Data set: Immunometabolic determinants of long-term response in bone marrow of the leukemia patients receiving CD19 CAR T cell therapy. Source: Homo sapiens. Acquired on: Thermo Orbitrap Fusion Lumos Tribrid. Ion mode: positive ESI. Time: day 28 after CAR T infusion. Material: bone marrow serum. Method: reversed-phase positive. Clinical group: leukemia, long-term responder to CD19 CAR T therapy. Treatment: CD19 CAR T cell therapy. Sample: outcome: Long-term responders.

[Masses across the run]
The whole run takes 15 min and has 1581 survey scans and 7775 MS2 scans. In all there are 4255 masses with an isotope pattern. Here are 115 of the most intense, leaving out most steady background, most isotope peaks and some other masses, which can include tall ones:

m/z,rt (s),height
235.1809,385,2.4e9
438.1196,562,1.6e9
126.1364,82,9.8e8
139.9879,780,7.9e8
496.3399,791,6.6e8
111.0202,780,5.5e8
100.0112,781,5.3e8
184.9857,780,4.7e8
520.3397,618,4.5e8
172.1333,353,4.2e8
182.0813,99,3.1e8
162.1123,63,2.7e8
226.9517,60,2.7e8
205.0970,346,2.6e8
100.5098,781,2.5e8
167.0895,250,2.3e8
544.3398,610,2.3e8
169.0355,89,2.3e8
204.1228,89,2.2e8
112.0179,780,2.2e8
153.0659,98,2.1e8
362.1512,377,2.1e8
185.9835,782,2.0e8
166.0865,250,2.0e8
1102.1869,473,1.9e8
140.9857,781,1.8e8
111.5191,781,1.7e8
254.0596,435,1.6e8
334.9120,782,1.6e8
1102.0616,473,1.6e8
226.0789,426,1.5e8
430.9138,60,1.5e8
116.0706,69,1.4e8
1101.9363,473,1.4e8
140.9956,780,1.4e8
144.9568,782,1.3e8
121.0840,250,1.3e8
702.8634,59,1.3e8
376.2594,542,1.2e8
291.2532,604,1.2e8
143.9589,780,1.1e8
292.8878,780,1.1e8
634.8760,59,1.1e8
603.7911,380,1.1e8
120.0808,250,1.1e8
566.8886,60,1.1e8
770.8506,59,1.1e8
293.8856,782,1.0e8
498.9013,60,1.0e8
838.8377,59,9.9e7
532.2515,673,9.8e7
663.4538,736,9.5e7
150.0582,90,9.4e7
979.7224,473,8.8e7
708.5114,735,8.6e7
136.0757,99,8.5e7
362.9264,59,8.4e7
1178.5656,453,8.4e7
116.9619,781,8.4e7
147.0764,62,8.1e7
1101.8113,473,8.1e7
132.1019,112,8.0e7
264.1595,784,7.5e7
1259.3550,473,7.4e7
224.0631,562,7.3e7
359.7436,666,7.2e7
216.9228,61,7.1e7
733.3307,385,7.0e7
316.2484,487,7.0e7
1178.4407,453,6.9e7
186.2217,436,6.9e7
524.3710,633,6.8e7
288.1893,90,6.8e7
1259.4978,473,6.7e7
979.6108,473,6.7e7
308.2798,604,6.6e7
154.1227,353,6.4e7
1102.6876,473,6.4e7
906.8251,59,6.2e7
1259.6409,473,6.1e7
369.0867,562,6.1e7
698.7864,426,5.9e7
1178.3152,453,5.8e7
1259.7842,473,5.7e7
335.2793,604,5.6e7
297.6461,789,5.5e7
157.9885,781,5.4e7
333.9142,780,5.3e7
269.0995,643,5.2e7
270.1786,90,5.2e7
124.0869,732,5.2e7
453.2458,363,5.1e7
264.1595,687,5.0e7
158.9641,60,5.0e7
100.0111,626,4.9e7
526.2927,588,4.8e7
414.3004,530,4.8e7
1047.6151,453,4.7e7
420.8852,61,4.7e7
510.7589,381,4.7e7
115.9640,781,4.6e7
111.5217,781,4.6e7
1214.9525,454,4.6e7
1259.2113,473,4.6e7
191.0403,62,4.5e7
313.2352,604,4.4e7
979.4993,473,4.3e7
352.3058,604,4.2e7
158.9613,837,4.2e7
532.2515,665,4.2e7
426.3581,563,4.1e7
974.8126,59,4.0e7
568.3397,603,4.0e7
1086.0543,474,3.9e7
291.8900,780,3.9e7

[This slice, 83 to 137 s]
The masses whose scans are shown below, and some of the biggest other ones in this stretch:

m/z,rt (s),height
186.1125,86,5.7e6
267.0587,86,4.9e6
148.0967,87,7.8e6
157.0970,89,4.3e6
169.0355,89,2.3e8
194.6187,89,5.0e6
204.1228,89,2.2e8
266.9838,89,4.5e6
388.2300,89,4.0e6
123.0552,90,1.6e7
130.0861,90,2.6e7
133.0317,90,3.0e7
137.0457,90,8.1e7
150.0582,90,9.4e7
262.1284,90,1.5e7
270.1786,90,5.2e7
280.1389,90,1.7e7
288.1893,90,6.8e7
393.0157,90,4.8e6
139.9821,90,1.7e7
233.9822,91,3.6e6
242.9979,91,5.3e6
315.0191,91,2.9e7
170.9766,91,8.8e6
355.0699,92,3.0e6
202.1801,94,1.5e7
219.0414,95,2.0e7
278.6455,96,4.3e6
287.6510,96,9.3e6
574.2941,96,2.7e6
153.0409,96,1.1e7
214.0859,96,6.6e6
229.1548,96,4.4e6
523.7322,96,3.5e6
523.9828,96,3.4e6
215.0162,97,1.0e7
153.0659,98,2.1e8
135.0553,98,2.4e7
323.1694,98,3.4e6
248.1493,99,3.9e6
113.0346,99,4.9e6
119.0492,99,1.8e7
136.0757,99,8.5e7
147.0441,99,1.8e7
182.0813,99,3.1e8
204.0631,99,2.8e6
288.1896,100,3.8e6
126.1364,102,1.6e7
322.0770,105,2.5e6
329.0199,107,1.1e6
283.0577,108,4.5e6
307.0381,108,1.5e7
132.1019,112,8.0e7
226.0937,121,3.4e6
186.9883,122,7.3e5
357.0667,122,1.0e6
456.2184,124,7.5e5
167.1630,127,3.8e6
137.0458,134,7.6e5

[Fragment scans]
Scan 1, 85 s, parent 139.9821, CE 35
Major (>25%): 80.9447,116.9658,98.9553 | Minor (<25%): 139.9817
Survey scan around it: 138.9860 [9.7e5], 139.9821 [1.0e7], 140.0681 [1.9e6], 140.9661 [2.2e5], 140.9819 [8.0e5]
Likely inorganic or metal-containing ion. Estimated probability 0.80.

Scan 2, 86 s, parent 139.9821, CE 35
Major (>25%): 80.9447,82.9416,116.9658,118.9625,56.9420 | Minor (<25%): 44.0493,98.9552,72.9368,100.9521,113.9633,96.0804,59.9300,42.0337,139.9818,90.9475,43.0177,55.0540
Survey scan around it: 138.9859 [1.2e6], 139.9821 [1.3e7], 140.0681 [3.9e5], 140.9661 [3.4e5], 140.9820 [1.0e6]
Likely inorganic or metal-containing ion. Estimated probability 0.80.

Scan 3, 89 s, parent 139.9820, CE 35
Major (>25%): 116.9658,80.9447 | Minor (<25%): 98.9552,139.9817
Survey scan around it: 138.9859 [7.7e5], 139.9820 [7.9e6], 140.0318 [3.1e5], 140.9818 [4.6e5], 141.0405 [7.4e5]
Likely inorganic or metal-containing ion. Estimated probability 0.80.

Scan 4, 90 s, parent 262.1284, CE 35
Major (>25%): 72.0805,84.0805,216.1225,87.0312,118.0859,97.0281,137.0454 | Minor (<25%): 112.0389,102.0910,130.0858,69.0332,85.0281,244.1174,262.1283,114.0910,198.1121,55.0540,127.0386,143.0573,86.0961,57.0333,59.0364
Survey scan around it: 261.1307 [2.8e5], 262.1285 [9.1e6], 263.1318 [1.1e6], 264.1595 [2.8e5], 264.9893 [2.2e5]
The ion is C11H20NO6+. Estimated probability 1.00. Class: Carboxylic acids and derivatives.
Peak formulas, by exact mass:
  55.0540: C4H7+
  57.0333: C3H5O+
  69.0332: C4H5O+ (C7H15NO5 lost)
  72.0805: C4H10N+ (C7H10O6 lost)
  84.0805: C5H10N+ (C6H10O6 lost)
  85.0281: C4H5O2+ (C7H15NO4 lost)
  86.0961: C5H12N+ (C6H8O6 lost)
  97.0281: C5H5O2+ (C6H15NO4 lost)
  102.0910: C5H12NO+ (C6H8O5 lost)
  112.0389: C5H6NO2+ (C6H14O4 lost)
  114.0910: C6H12NO+ (C5H8O5 lost)
  118.0859: C5H12NO2+ (C6H8O4 lost)
  127.0386: C6H7O3+ (C5H13NO3 lost)
  130.0858: C6H12NO2+ (C5H8O4 lost)
  198.1121: C10H16NO3+ (CH2O2 + H2O lost)
  216.1225: C10H18NO4+ (CH2O2 lost)
  244.1174: C11H18NO5+ (H2O lost)
  262.1283: precursor

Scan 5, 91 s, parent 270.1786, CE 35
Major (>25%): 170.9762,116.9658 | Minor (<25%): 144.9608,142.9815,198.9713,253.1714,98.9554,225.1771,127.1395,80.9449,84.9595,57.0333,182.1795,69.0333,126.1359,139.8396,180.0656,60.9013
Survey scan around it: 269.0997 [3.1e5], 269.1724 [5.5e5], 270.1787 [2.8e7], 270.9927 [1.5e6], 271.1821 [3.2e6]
Small ions: 69.0333 C4H5O+, 57.0333 C3H5O+. No formula scored well. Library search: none.

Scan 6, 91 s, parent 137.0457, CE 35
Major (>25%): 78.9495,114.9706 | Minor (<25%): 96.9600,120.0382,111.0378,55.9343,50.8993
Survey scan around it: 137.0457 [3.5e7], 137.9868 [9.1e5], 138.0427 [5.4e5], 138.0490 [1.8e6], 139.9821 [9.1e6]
The ion is C5H5N4O+. A better scan would help confirm this. Much of the strong signal is not assigned to this ion.

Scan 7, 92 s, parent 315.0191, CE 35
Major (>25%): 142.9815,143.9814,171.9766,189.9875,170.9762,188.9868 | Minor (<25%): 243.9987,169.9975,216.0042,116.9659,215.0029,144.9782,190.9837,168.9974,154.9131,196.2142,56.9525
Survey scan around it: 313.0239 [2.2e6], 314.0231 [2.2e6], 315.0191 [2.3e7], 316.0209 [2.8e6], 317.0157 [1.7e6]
Likely inorganic or metal-containing ion. Estimated probability 0.80.

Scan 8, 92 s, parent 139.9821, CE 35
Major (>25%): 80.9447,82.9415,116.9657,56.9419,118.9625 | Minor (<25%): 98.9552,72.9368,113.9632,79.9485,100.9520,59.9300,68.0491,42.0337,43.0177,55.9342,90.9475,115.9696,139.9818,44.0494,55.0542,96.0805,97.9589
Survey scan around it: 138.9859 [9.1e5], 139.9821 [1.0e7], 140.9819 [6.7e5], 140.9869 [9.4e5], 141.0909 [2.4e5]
Likely inorganic or metal-containing ion. Estimated probability 0.80.

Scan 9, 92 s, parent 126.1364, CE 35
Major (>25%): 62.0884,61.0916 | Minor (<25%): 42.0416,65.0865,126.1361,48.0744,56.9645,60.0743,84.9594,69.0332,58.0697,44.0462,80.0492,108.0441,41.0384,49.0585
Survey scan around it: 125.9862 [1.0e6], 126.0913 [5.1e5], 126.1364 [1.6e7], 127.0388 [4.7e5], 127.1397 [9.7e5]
No formula scored well. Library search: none.

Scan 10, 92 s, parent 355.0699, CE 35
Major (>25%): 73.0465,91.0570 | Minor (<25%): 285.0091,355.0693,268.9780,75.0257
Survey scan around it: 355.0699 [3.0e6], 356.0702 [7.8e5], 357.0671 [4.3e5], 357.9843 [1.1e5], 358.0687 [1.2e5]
Likely siloxane background ion. Estimated probability 0.95.

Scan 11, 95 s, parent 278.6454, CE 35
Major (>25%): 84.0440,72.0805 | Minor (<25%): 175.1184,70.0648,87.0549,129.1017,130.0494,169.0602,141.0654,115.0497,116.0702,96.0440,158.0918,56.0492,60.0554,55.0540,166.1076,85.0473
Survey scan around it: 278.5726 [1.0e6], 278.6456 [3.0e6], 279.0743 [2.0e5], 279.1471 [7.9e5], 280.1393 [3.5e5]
Small ions: 72.0805 C4H10N+, 70.0648 C4H8N+. No formula scored well. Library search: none.

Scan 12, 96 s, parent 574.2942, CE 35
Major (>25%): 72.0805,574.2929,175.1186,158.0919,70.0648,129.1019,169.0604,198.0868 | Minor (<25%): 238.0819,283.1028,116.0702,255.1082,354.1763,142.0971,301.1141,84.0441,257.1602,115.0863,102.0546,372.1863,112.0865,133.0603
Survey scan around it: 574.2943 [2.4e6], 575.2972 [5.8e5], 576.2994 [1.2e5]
C22H40N9O9+; most likely C22H39N9O9 as [M+H]+. No structure assigned. Estimated probability 0.99. Class: Polypeptides.
Peak formulas, by exact mass:
  70.0648: C4H8N+
  72.0805: C4H10N+
  84.0441: C4H6NO+
  102.0546: C4H8NO2+
  112.0865: C5H10N3+
  115.0863: C5H11N2O+
  116.0702: C5H10NO2+
  129.1019: C6H13N2O+
  133.0603: C4H9N2O3+
  142.0971: C6H12N3O+
  158.0919: C6H12N3O2+
  169.0604: C7H9N2O3+
  175.1186: C6H15N4O2+
  198.0868: C8H12N3O3+
  255.1082: C10H15N4O4+
  257.1602: C11H21N4O3+
  283.1028: C11H15N4O5+
  354.1763: C15H24N5O5+
  372.1863: C15H26N5O6+
  574.2929: precursor

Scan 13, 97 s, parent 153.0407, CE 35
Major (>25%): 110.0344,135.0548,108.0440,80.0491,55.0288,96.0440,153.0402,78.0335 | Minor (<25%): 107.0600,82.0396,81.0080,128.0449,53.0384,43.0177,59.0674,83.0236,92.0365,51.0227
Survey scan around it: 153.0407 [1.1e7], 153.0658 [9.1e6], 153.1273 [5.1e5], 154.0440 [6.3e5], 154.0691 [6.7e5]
C5H5N4O2+; most likely C5H4N4O2 as [M+H]+. No structure assigned.

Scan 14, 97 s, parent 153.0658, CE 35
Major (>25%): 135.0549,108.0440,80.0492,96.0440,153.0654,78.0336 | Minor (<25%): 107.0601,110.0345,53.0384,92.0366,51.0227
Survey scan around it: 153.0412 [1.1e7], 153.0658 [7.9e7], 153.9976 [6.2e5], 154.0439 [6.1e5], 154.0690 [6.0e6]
C7H9N2O2+; most likely C7H8N2O2 as [M+H]+. No structure assigned. Estimated probability 0.98.
Possible structures for C7H8N2O2 [M+H]+ (probability):
  0.35 2-(methylamino)pyridine-3-carboxylic acid, CNc1ncccc1C(=O)O
  0.65 other
Peak formulas, by exact mass:
  53.0384: C4H5+ (C3H4N2O2 lost)
  78.0336: C5H4N+ (C2H5NO2 lost)
  80.0492: C5H6N+ (C2H3NO2 lost)
  96.0440: C5H6NO+ (C2H3NO lost)
  107.0601: C6H7N2+ (CH2O2 lost)
  108.0440: C6H6NO+ (CH3NO lost)
  135.0549: C7H7N2O+ (H2O lost)
  153.0654: precursor

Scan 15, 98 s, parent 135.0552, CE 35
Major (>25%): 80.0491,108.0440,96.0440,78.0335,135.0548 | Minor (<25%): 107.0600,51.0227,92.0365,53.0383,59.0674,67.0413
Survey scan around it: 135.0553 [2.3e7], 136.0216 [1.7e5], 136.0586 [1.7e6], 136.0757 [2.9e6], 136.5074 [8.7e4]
Elutes with scan 14, and the two masses fit one molecule, C7H8N2O2, as [M+H]+ there and [M+H-H2O]+ here. That would make the ion C7H7N2O+.
Peak formulas, by exact mass:
  51.0227: C4H3+ (C3H4N2O lost)
  53.0383: C4H5+ (C3H2N2O lost)
  78.0335: C5H4N+ (C2H3NO lost)
  80.0491: C5H6N+ (C2HNO lost)
  92.0365: C5H4N2+•
  96.0440: C5H6NO+ (C2HN lost)
  107.0600: C6H7N2+ (CO lost)
  108.0440: C6H6NO+ (HCN lost)
  135.0548: precursor

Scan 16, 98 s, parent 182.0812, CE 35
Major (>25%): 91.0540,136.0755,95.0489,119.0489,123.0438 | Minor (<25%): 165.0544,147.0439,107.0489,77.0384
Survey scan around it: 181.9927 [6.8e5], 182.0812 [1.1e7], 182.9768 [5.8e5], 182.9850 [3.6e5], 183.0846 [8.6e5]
[M+H]+, C9H11NO3, NC(Cc1ccc(O)cc1)C(=O)O, Tyrosine [level 2]. Class: Carboxylic acids and derivatives.
Peak formulas, by exact mass:
  77.0384: C6H5+ phenyl
  91.0540: C7H7+ benzyl/tropylium
  95.0489: C6H7O+ (*c1ccc(O)cc1)
  107.0489: C7H7O+ hydroxybenzyl
  119.0489: C8H7O+ (CH5NO2 lost)
  123.0438: C7H7O2+ (C2H5NO lost)
  136.0755: C8H10NO+ tyrosine immonium
  147.0439: C9H7O2+ (H2O + NH3 lost)
  165.0544: C9H9O3+ (NH3 lost)

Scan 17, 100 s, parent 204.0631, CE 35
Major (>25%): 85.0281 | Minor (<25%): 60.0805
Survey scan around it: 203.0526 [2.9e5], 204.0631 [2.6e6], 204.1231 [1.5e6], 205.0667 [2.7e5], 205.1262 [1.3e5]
Appears at about the same time as scan 16, and together they fit one molecule, C9H11NO3, as [M+H]+ there and [M+Na]+ here. So this ion is probably C9H11NNaO3+.
Peak formulas, by exact mass:
  85.0281: C4H5O2+ (C5H6NNaO lost)

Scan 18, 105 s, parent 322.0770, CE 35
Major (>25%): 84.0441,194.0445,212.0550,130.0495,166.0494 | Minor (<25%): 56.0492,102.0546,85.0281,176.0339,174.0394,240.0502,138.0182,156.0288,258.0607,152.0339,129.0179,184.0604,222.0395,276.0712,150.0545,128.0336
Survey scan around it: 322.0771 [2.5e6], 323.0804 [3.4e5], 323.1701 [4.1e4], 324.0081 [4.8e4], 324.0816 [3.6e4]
C11H16NO10+; most likely C11H15NO10 as [M+H]+. No structure assigned. Estimated probability 0.98. Class: Carboxylic acids and derivatives.
Peak formulas, by exact mass:
  56.0492: C3H6N+
  84.0441: C4H6NO+
  85.0281: C4H5O2+
  102.0546: C4H8NO2+
  129.0179: C5H5O4+ (C6H11NO6 lost)
  130.0495: C5H8NO3+ (C6H8O7 lost)
  138.0182: C6H4NO3+ (C5H12O7 lost)
  150.0545: C8H8NO2+ (C3H8O8 lost)
  152.0339: C7H6NO3+ (C4H10O7 lost)
  156.0288: C6H6NO4+ (C5H10O6 lost)
  166.0494: C8H8NO3+ (C3H8O7 lost)
  174.0394: C6H8NO5+ (C5H8O5 lost)
  176.0339: C9H6NO3+
  184.0604: C8H10NO4+ (C3H6O6 lost)
  194.0445: C9H8NO4+
  212.0550: C9H10NO5+ (C2H6O5 lost)
  222.0395: C10H8NO5+
  240.0502: C10H10NO6+
  258.0607: C10H12NO7+ (CH2O2 + H2O lost)
  276.0712: C10H14NO8+ (CH2O2 lost)

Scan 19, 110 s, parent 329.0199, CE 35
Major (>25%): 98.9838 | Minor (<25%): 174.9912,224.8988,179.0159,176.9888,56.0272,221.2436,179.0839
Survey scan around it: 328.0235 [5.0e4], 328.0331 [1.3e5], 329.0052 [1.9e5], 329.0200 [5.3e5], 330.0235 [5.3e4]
No formula scored well. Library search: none.

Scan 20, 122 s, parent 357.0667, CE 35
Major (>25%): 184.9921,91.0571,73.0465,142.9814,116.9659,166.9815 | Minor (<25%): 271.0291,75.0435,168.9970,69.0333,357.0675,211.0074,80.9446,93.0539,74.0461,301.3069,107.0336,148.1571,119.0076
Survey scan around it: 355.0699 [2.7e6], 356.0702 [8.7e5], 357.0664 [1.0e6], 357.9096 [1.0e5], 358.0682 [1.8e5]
Neutral losses: C6H10O4 to 211.0074. Small ions: 107.0336 C3H7O4+, 93.0539 C3H9O3+, 75.0435 C3H7O2+, 69.0333 C4H5O+. No formula scored well. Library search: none.

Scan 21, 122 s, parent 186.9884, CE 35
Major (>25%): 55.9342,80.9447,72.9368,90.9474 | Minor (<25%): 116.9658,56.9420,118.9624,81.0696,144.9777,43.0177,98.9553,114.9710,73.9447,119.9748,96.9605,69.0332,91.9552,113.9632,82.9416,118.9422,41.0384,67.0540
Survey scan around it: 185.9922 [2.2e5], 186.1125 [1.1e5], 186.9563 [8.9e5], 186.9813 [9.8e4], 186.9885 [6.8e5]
Likely inorganic or metal-containing ion. Estimated probability 0.65. The spectrum may be mixed.

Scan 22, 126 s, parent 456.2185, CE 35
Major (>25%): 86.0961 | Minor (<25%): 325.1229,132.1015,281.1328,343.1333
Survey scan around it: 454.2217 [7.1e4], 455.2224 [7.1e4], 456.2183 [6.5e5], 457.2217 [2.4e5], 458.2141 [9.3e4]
Ranked ion formulas (unconfirmed): C17H34N3O11+ 0.85. Assuming C17H34N3O11+: fragment formulas: 325.1229 C11H21N2O9+, 132.1015 C6H14NO2+, 86.0961 C5H12N+. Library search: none.

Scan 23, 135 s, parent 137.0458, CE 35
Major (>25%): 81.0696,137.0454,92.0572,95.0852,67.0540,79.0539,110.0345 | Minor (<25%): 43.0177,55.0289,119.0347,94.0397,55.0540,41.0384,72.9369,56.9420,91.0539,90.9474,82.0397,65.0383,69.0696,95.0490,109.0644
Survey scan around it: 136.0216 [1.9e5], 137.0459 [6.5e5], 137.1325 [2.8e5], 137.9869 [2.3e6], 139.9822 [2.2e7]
Likely Hypoxanthine, Oc1ncnc2nc[nH]c12 (C5H4N4O, [M+H]+). Much of the strong signal is not assigned to this ion. The spectrum may be mixed.

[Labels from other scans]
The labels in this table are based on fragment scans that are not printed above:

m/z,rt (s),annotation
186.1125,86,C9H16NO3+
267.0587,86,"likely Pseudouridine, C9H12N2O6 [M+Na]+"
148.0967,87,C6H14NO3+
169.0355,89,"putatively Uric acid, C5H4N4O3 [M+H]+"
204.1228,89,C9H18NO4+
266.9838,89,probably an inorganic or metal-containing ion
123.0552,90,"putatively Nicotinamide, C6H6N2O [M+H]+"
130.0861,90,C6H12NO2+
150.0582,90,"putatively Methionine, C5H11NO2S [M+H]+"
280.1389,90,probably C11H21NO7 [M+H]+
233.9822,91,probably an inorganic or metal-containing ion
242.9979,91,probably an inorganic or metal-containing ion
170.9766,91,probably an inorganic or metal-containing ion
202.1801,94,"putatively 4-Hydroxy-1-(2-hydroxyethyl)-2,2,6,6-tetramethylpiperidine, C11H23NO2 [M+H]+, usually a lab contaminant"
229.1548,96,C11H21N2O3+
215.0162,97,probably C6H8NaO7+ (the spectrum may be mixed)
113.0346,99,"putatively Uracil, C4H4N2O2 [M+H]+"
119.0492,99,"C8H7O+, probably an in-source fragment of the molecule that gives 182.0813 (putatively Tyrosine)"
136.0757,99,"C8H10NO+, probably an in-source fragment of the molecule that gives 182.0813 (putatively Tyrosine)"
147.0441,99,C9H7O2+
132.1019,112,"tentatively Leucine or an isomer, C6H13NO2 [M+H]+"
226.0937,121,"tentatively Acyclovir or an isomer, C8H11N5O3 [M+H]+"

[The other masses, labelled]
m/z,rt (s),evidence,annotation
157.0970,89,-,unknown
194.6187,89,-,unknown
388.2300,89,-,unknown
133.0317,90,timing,probably [M+H-NH3]+ of the molecule that gives 150.0582 (putatively Methionine)
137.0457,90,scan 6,probably C5H5N4O+ (the spectrum may be mixed)
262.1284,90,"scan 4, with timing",probably [M+H-H2O]+ of the molecule that gives 280.1389 (C11H21NO7)
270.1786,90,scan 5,unknown
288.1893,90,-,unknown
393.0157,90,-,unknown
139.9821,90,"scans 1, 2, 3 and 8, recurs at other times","probably an inorganic or metal-containing ion (perhaps background, or a peak's tail)"
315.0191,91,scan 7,probably an inorganic or metal-containing ion
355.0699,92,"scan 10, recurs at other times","probably a siloxane background ion (perhaps background, or a peak's tail)"
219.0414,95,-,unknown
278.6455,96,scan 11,unknown
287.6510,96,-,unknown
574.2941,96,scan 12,probably C22H39N9O9 [M+H]+
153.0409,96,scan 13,probably C5H4N4O2 [M+H]+
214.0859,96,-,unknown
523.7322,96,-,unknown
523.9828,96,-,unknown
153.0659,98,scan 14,probably C7H8N2O2 [M+H]+
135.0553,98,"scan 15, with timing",probably [M+H-H2O]+ of the molecule that gives 153.0659 (C7H8N2O2)
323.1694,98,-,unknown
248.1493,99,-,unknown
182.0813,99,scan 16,"putatively Tyrosine, C9H11NO3 [M+H]+"
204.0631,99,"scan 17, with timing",probably [M+Na]+ of the molecule that gives 182.0813 (putatively Tyrosine)
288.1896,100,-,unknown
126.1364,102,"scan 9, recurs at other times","unknown (perhaps background, or a peak's tail)"
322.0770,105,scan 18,probably C11H15NO10 [M+H]+
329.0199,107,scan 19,unknown
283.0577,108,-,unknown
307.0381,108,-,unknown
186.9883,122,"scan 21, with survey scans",probably an isotope peak of 184.9925
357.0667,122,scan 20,unknown
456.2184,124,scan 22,unknown
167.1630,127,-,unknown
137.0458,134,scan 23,"likely Hypoxanthine, C5H4N4O [M+H]+ (the spectrum may be mixed)"

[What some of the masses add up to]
- At 90 s, 2 masses probably come from one molecule, putatively Methionine (C5H11NO2S): 150.0582 [M+H]+ and 133.0317 [M+H-NH3]+.
- At 90 s, 2 masses probably come from one molecule, C11H21NO7: 280.1389 [M+H]+ and 262.1284 [M+H-H2O]+.
- At 98 s, 2 masses probably come from one molecule, C7H8N2O2: 153.0659 [M+H]+ and 135.0553 [M+H-H2O]+.
- At 99 s, 4 masses probably come from one molecule, putatively Tyrosine (C9H11NO3): 182.0813 [M+H]+, 204.0631 [M+Na]+, 119.0492 fragment and 136.0757 fragment.